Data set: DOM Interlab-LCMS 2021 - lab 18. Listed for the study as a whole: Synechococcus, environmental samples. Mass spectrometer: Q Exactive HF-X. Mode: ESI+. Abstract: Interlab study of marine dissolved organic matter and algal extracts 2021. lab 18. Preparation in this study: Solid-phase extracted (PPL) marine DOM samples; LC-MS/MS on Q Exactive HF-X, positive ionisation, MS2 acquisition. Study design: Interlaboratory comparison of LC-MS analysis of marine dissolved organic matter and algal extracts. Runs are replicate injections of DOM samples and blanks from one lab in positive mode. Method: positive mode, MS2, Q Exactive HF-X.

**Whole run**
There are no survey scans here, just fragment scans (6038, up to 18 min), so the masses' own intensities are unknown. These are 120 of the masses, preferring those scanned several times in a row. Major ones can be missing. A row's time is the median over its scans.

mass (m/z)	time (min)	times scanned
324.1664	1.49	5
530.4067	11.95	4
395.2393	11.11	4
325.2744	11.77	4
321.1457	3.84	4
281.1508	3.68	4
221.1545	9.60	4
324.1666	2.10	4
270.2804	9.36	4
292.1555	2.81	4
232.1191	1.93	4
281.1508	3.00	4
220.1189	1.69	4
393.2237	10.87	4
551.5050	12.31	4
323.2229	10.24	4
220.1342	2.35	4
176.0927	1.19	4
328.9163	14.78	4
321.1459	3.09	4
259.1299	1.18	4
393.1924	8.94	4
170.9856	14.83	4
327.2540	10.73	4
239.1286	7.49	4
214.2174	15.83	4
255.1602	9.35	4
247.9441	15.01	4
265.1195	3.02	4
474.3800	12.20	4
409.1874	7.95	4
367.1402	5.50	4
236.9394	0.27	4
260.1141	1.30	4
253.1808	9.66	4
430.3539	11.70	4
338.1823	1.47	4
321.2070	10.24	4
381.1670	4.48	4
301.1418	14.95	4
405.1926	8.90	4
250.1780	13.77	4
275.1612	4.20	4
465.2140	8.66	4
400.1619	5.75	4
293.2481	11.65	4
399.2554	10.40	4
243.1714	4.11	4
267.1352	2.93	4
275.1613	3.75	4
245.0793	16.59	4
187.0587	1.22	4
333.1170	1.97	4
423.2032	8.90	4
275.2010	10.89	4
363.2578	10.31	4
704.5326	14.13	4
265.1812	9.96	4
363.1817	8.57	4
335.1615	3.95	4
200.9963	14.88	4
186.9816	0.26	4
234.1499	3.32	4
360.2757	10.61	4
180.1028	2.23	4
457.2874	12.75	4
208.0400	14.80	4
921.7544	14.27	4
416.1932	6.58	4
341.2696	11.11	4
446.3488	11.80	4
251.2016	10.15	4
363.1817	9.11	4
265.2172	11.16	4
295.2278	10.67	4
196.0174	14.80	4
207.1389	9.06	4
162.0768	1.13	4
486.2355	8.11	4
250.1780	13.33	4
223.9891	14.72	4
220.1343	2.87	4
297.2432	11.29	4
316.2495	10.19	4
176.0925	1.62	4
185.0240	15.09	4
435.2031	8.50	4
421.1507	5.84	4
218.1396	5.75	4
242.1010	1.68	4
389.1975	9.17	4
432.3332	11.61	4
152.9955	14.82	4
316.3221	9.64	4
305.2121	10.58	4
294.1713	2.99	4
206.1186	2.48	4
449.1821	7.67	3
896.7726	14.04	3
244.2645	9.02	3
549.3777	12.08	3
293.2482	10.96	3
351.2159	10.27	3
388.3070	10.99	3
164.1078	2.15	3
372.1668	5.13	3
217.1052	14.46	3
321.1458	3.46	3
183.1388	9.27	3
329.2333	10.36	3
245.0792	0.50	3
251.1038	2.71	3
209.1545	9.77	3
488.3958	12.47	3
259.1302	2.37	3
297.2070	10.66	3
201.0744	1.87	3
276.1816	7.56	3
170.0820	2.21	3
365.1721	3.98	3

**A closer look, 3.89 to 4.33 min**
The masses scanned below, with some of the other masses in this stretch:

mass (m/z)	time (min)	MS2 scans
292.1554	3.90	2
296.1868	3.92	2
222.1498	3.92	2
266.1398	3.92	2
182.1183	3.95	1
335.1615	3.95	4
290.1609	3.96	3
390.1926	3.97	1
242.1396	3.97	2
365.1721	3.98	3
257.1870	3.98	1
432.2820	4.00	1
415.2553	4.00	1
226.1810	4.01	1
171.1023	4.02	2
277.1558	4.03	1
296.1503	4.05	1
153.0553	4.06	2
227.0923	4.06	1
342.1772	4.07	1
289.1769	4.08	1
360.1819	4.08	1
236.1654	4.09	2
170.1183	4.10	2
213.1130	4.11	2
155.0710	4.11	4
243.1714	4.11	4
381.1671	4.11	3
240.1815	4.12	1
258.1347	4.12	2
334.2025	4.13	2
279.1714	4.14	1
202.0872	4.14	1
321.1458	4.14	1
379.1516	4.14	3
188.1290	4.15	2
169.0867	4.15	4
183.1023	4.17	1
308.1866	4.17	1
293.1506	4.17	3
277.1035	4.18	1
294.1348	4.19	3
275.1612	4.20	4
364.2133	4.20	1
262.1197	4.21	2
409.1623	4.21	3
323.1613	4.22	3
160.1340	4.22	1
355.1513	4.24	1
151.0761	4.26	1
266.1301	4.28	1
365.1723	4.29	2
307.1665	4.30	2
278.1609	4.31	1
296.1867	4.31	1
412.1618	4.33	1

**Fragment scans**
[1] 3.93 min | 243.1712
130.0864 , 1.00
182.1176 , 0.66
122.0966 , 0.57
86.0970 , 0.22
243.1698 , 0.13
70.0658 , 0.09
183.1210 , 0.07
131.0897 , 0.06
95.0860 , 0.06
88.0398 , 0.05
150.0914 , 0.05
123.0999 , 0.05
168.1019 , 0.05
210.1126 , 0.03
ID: Likely formula C12H22N2O3 ([M+H]+, ion C12H23N2O3+). (p = 0.93). Class: Carboxylic acids and derivatives.
Chance of each structure for C12H22N2O3 [M+H]+: CCC(C)C(N)C(=O)N1CCCC1C(=O)OC (in silico), p=0.13; none of these, p=0.87
Peak assignments: 70.0658 C4H8N+; 86.0970 C5H12N+; 88.0398 C3H6NO2+; 95.0860 C7H11+; 122.0966 C8H12N+; 130.0864 C6H12NO2+; 150.0914 C9H12NO+; 168.1019 C9H14NO2+; 182.1176 C10H16NO2+; 243.1698 C12H23N2O3+ (precursor)

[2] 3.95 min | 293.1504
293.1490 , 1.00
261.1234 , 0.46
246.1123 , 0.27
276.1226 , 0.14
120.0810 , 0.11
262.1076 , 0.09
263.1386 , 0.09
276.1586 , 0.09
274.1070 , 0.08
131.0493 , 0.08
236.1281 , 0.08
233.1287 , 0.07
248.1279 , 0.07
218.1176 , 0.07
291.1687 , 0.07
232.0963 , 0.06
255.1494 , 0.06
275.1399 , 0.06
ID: Composition C15H21N2O4+; not identified further. (p = 0.99).
Peak assignments: 120.0810 C8H10N+; 131.0493 C9H7O+; 218.1176 C13H16NO2+; 232.0963 C13H14NO3+; 233.1287 C13H17N2O2+; 236.1281 C13H18NO3+; 246.1123 C14H16NO3+; 248.1279 C14H18NO3+; 261.1234 C14H17N2O3+; 262.1076 C14H16NO4+; 263.1386 C14H19N2O3+; 275.1399 C15H19N2O3+; 276.1226 C15H18NO4+; 293.1490 C15H21N2O4+ (precursor)

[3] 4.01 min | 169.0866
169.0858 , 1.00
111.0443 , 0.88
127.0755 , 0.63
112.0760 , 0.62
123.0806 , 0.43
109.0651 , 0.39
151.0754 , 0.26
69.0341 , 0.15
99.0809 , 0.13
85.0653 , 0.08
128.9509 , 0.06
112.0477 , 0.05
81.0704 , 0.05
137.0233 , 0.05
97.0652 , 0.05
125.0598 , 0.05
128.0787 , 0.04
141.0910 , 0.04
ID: Composition C9H13O3+; not identified further. (p = 1.00).
Peak assignments: 69.0341 C4H5O+; 81.0704 C6H9+; 85.0653 C5H9O+; 97.0652 C6H9O+; 99.0809 C6H11O+; 109.0651 C7H9O+; 111.0443 C6H7O2+; 123.0806 C8H11O+; 125.0598 C7H9O2+; 127.0755 C7H11O2+; 141.0910 C8H13O2+; 151.0754 C9H11O2+; 169.0858 C9H13O3+ (precursor)

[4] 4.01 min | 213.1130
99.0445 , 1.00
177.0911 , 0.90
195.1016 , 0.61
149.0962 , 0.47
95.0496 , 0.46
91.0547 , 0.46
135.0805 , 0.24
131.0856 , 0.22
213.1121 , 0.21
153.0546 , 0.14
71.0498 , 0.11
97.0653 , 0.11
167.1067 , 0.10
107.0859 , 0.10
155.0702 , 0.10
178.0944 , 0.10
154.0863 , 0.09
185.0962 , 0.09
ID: Composition C11H17O4+; not identified further. (p = 1.00).
Peak assignments: 71.0498 C4H7O+; 91.0547 C7H7+; 95.0496 C6H7O+; 97.0653 C6H9O+; 99.0445 C5H7O2+; 107.0859 C8H11+; 131.0856 C10H11+; 135.0805 C9H11O+; 149.0962 C10H13O+; 153.0546 C8H9O3+; 155.0702 C8H11O3+; 167.1067 C10H15O2+; 177.0911 C11H13O2+; 195.1016 C11H15O3+; 213.1121 C11H17O4+ (precursor)

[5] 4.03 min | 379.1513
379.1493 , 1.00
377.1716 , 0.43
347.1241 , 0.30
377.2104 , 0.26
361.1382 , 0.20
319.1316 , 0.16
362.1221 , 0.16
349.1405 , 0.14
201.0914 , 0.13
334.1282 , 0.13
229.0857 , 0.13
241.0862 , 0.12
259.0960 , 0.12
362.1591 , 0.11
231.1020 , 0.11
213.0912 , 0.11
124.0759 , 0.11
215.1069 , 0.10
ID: Reads as calcium adduct ion (CaC15H28N2O5Na+). (p = 0.52)

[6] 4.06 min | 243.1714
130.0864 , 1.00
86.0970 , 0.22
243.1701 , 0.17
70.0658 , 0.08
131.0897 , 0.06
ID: Likely formula C12H22N2O3 ([M+H]+, ion C12H23N2O3+). (p = 0.97).
Peak assignments: 70.0658 C4H8N+; 86.0970 C5H12N+; 130.0864 C6H12NO2+; 243.1701 C12H23N2O3+ (precursor)

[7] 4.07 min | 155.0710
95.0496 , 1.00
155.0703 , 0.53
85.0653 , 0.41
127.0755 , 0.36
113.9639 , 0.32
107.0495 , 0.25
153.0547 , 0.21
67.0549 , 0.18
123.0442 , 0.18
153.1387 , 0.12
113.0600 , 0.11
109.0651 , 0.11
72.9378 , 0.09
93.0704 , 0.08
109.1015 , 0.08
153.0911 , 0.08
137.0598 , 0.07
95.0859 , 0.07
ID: Composition C8H11O3+; not identified further. (p = 1.00).
Peak assignments: 67.0549 C5H7+; 85.0653 C5H9O+; 93.0704 C7H9+; 95.0496 C6H7O+; 107.0495 C7H7O+; 109.0651 C7H9O+; 113.0600 C6H9O2+; 123.0442 C7H7O2+; 127.0755 C7H11O2+; 137.0598 C8H9O2+; 155.0703 C8H11O3+ (precursor)

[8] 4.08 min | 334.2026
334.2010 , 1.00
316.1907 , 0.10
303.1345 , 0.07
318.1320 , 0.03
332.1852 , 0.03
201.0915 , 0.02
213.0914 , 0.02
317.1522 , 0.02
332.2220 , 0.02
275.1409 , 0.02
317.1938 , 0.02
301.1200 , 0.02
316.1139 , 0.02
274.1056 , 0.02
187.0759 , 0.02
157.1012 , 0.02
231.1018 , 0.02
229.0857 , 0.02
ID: Composition C19H28NO4+; not identified further.

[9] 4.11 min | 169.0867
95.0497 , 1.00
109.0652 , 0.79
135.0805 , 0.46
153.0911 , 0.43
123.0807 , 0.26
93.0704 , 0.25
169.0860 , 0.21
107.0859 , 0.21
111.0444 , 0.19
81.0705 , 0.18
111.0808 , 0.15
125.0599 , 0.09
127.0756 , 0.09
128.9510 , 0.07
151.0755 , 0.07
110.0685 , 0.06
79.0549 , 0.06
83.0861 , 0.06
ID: Composition C9H13O3+; not identified further. (p = 1.00).
Peak assignments: 79.0549 C6H7+; 81.0705 C6H9+; 83.0861 C6H11+; 93.0704 C7H9+; 95.0497 C6H7O+; 107.0859 C8H11+; 109.0652 C7H9O+; 111.0444 C6H7O2+; 111.0808 C7H11O+; 123.0807 C8H11O+; 125.0599 C7H9O2+; 127.0756 C7H11O2+; 151.0755 C9H11O2+; 169.0860 C9H13O3+ (precursor)

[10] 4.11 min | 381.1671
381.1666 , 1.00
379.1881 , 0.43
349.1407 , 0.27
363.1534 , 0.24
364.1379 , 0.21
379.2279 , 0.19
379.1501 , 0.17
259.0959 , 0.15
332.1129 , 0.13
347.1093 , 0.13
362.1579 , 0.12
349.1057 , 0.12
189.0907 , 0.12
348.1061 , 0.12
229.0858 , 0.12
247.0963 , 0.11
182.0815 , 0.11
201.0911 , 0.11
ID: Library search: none. No formula scored well. Mass differences fit CH4O to 349.1407.

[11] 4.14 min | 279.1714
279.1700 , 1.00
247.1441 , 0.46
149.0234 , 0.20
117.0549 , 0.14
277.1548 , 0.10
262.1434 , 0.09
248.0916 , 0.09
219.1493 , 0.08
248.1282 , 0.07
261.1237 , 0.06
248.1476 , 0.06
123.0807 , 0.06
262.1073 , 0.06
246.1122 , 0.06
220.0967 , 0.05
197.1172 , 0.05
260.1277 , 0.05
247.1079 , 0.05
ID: Ion formula probably C15H23N2O3+. (p = 0.88).
Peak assignments: 117.0549 C5H9O3+; 123.0807 C8H11O+; 149.0234 C8H5O3+; 197.1172 C11H17O3+; 219.1493 C13H19N2O+; 220.0967 C12H14NO3+; 247.1441 C14H19N2O2+; 248.1282 C14H18NO3+; 262.1434 C15H20NO3+; 279.1700 C15H23N2O3+ (precursor)

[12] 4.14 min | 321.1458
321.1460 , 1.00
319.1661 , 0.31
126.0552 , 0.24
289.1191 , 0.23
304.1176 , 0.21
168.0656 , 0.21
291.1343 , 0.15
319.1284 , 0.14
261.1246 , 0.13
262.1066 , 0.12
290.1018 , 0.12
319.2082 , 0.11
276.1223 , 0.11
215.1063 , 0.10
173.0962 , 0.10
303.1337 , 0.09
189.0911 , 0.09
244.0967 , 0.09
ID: Ion formula probably C16H21N2O5+. (p = 0.51).
Peak assignments: 126.0552 C6H8NO2+; 168.0656 C8H10NO3+; 173.0962 C12H13O+; 189.0911 C12H13O2+; 215.1063 C14H15O2+; 244.0967 C14H14NO3+; 261.1246 C14H17N2O3+; 262.1066 C14H16NO4+; 276.1223 C15H18NO4+; 289.1191 C15H17N2O4+; 290.1018 C15H16NO5+; 291.1343 C15H19N2O4+; 303.1337 C16H19N2O4+; 304.1176 C16H18NO5+; 321.1460 C16H21N2O5+ (precursor)

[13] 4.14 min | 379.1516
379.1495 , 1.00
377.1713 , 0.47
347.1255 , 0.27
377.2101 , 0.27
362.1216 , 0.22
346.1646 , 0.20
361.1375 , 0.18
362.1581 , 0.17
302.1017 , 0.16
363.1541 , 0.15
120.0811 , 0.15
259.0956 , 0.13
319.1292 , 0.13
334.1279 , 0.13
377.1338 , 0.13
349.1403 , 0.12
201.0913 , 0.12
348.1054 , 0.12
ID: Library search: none. No formula scored well. Mass differences fit CH2O to 349.1403, CH4O to 347.1255, C2H4O2 to 319.1292. Low-mass fragments fit 120.0811 C8H10N+. Commonly read as 120.0811 (phenylalanine immonium), though other structures fit.

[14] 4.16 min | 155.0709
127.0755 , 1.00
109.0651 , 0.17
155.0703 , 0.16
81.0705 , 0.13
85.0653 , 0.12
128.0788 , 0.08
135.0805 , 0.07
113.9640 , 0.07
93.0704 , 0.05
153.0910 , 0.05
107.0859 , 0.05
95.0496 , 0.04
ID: Composition C8H11O3+; not identified further. (p = 1.00).
Peak assignments: 81.0705 C6H9+; 85.0653 C5H9O+; 93.0704 C7H9+; 95.0496 C6H7O+; 109.0651 C7H9O+; 127.0755 C7H11O2+; 155.0703 C8H11O3+ (precursor)

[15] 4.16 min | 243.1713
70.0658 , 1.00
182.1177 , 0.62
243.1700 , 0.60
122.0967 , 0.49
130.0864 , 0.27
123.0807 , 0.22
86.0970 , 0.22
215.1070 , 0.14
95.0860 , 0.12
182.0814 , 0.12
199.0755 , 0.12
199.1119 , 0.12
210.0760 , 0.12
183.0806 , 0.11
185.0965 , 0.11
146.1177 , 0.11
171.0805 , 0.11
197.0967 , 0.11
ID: Ion formula probably C12H23N2O3+. (p = 0.82).
Peak assignments: 70.0658 C4H8N+; 86.0970 C5H12N+; 95.0860 C7H11+; 122.0967 C8H12N+; 123.0807 C8H11O+; 130.0864 C6H12NO2+; 146.1177 C7H16NO2+; 182.1177 C10H16NO2+; 243.1700 C12H23N2O3+ (precursor)

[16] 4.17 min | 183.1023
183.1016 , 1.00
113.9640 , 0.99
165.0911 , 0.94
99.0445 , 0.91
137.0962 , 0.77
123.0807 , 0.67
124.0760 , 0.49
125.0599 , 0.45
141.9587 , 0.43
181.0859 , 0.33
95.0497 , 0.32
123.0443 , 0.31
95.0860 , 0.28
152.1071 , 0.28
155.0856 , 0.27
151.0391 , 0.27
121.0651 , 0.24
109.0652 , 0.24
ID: Composition C10H15O3+; not identified further. (p = 0.99).
Peak assignments: 95.0497 C6H7O+; 95.0860 C7H11+; 99.0445 C5H7O2+; 109.0652 C7H9O+; 121.0651 C8H9O+; 123.0443 C7H7O2+; 123.0807 C8H11O+; 125.0599 C7H9O2+; 137.0962 C9H13O+; 165.0911 C10H13O2+; 183.1016 C10H15O3+ (precursor)

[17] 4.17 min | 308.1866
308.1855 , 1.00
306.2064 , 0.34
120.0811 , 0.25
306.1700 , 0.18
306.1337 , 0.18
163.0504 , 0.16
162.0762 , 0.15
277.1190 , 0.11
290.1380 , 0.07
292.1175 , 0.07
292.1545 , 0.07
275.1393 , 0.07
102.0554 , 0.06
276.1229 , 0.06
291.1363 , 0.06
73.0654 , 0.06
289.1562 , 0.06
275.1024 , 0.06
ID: Ion formula probably C17H26NO4+.

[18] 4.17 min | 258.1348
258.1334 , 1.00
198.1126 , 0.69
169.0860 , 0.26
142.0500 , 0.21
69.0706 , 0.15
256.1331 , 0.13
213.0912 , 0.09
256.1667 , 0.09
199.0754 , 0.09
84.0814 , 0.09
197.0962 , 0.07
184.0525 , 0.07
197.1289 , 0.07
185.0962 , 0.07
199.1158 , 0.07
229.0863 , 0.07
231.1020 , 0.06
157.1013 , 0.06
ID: Ion formula probably C12H20NO5+. (p = 0.65).
Peak assignments: 69.0706 C5H9+; 84.0814 C5H10N+; 142.0500 C6H8NO3+; 169.0860 C9H13O3+; 198.1126 C10H16NO3+; 258.1334 C12H20NO5+ (precursor)

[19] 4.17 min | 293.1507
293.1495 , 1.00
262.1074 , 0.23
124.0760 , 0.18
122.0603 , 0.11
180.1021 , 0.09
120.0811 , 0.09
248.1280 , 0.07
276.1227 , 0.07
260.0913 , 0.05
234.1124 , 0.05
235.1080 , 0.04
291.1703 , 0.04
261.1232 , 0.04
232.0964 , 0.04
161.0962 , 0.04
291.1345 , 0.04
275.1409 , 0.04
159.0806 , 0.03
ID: Composition C15H21N2O4+; not identified further. (p = 0.99).
Peak assignments: 120.0811 C8H10N+; 122.0603 C7H8NO+; 124.0760 C7H10NO+; 159.0806 C11H11O+; 161.0962 C11H13O+; 180.1021 C10H14NO2+; 232.0964 C13H14NO3+; 234.1124 C13H16NO3+; 235.1080 C12H15N2O3+; 248.1280 C14H18NO3+; 261.1232 C14H17N2O3+; 262.1074 C14H16NO4+; 275.1409 C15H19N2O3+; 276.1227 C15H18NO4+; 293.1495 C15H21N2O4+ (precursor)

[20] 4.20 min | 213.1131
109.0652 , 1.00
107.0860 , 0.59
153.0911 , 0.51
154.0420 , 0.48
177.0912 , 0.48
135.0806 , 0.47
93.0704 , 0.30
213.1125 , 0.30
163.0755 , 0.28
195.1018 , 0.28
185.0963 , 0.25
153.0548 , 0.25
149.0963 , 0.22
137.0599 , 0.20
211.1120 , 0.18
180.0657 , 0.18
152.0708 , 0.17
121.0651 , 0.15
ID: Likely formula C11H16O4 ([M+H]+, ion C11H17O4+). (p = 0.92).
Peak assignments: 93.0704 C7H9+; 107.0860 C8H11+; 109.0652 C7H9O+; 121.0651 C8H9O+; 135.0806 C9H11O+; 137.0599 C8H9O2+; 149.0963 C10H13O+; 153.0548 C8H9O3+; 153.0911 C9H13O2+; 163.0755 C10H11O2+; 177.0912 C11H13O2+; 195.1018 C11H15O3+; 213.1125 C11H17O4+ (precursor)

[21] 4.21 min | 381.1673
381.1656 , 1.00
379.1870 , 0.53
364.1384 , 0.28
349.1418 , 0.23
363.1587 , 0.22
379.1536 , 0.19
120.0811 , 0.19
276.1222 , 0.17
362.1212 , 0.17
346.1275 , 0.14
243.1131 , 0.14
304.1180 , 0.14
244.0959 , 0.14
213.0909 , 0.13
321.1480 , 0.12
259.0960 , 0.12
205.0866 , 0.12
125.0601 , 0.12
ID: Ion formula probably C18H25N2O7+. (p = 0.57).
Peak assignments: 120.0811 C8H10N+; 125.0601 C7H9O2+; 205.0866 C12H13O3+; 213.0909 C14H13O2+; 243.1131 C14H15N2O2+; 244.0959 C14H14NO3+; 259.0960 C15H15O4+; 276.1222 C15H18NO4+; 304.1180 C16H18NO5+; 346.1275 C18H20NO6+; 349.1418 C17H21N2O6+; 364.1384 C18H22NO7+; 381.1656 C18H25N2O7+ (precursor)

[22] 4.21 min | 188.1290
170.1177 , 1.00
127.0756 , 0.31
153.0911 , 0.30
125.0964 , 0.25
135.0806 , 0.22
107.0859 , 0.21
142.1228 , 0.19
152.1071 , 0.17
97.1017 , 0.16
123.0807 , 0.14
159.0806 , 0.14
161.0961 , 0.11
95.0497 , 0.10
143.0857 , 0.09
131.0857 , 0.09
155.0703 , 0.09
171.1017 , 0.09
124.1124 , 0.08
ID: Likely formula C9H17NO3 ([M+H]+, ion C9H18NO3+). (p = 0.92).
Chance of each structure for C9H17NO3 [M+H]+: 9-amino-9-oxononanoic acid, NC(=O)CCCCCCCC(=O)O, p=0.37; 8-amino-7-oxononanoic acid, CC(N)C(=O)CCCCCC(=O)O, p=0.07; 8-amino-2-methyl-8-oxooctanoic acid, CC(CCCCCC(N)=O)C(=O)O, p=0.05; none of these, p=0.51
Peak assignments: 95.0497 C6H7O+; 97.1017 C7H13+; 107.0859 C8H11+; 123.0807 C8H11O+; 124.1124 C8H14N+; 125.0964 C8H13O+; 127.0756 C7H11O2+; 135.0806 C9H11O+; 142.1228 C8H16NO+; 152.1071 C9H14NO+; 153.0911 C9H13O2+; 170.1177 C9H16NO2+; 171.1017 C9H15O3+

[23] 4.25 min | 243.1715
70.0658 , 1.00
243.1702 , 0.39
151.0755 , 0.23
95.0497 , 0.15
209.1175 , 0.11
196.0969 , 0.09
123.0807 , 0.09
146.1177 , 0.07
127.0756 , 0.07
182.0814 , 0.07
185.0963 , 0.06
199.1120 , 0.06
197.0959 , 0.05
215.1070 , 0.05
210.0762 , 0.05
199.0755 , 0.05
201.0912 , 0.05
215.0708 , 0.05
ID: Likely formula C12H22N2O3 ([M+H]+, ion C12H23N2O3+). (p = 0.98).
Peak assignments: 70.0658 C4H8N+; 95.0497 C6H7O+; 123.0807 C8H11O+; 127.0756 C7H11O2+; 146.1177 C7H16NO2+; 151.0755 C9H11O2+; 243.1702 C12H23N2O3+ (precursor)

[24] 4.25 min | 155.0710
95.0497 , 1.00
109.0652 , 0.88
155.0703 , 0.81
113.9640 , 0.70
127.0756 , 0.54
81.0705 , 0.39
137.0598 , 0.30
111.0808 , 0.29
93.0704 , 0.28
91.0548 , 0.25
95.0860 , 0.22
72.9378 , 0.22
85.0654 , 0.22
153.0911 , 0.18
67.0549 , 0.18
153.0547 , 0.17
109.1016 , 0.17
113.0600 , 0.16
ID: Composition C8H11O3+; not identified further. (p = 0.99).
Peak assignments: 67.0549 C5H7+; 81.0705 C6H9+; 85.0654 C5H9O+; 91.0548 C7H7+; 93.0704 C7H9+; 95.0497 C6H7O+; 109.0652 C7H9O+; 111.0808 C7H11O+; 113.0600 C6H9O2+; 127.0756 C7H11O2+; 137.0598 C8H9O2+; 155.0703 C8H11O3+ (precursor)

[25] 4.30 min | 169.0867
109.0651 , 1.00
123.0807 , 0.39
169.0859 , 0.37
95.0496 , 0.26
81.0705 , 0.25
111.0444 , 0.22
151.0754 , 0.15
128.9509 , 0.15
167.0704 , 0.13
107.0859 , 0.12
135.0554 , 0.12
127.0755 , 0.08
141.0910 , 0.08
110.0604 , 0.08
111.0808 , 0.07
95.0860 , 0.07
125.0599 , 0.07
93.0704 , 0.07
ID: Composition C9H13O3+; not identified further. (p = 1.00).
Peak assignments: 81.0705 C6H9+; 93.0704 C7H9+; 95.0496 C6H7O+; 95.0860 C7H11+; 107.0859 C8H11+; 109.0651 C7H9O+; 111.0444 C6H7O2+; 111.0808 C7H11O+; 123.0807 C8H11O+; 125.0599 C7H9O2+; 127.0755 C7H11O2+; 141.0910 C8H13O2+; 151.0754 C9H11O2+; 169.0859 C9H13O3+ (precursor)

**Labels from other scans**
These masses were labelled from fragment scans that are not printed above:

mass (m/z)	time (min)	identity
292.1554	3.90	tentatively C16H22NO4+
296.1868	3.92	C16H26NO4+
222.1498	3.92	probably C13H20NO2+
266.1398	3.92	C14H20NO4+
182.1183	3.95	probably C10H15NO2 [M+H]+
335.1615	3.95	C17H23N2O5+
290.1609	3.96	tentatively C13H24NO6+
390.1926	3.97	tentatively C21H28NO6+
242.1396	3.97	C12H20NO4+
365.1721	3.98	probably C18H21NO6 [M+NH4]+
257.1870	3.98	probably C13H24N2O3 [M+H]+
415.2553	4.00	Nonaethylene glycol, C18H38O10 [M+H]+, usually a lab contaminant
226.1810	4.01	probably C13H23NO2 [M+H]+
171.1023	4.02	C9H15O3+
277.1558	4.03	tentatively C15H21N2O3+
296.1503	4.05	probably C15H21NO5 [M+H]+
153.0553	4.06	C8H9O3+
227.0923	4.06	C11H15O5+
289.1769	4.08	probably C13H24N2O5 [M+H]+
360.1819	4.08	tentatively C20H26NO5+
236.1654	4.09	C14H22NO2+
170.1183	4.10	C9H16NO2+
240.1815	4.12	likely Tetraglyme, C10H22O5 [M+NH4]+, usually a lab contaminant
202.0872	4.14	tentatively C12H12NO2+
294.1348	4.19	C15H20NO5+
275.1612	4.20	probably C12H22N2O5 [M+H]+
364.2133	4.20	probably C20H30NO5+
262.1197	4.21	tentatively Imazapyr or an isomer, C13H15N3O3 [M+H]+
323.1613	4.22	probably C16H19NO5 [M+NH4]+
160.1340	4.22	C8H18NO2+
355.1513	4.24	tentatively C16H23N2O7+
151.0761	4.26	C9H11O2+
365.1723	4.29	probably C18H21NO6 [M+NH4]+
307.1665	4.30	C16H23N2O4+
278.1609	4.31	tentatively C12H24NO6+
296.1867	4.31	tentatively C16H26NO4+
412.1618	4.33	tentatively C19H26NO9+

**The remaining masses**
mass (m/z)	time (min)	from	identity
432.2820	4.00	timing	probably [M+NH4]+ of the molecule that gives 415.2553 (Nonaethylene glycol), usually a lab contaminant
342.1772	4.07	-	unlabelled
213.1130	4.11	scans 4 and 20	probably C11H16O4 [M+H]+
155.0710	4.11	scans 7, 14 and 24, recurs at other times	C8H11O3+ (perhaps background, or a peak's tail)
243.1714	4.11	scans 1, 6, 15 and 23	probably C12H22N2O3 [M+H]+
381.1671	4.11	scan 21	tentatively C18H25N2O7+
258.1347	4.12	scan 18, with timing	probably [M+H-NH3]+ of the molecule that gives 275.1612 (C12H22N2O5)
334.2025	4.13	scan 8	probably C19H28NO4+
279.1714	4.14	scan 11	tentatively C15H23N2O3+
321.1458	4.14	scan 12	tentatively C16H21N2O5+
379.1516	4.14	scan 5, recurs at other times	probably a calcium adduct ion (perhaps background, or a peak's tail)
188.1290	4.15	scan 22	probably C9H17NO3 [M+H]+
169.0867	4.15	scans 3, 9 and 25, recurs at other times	C9H13O3+ (perhaps background, or a peak's tail)
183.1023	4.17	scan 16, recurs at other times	C10H15O3+ (perhaps background, or a peak's tail)
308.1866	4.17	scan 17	tentatively C17H26NO4+
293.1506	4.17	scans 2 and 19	C15H21N2O4+
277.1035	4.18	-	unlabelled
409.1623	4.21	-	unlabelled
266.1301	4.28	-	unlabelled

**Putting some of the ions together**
- At 4.00 min, 2 masses probably come from one molecule, Nonaethylene glycol (C18H38O10), usually a lab contaminant: 415.2553 [M+H]+ and 432.2820 [M+NH4]+.
- At 4.20 min, 2 masses probably come from one molecule, C12H22N2O5: 275.1612 [M+H]+ and 258.1347 [M+H-NH3]+.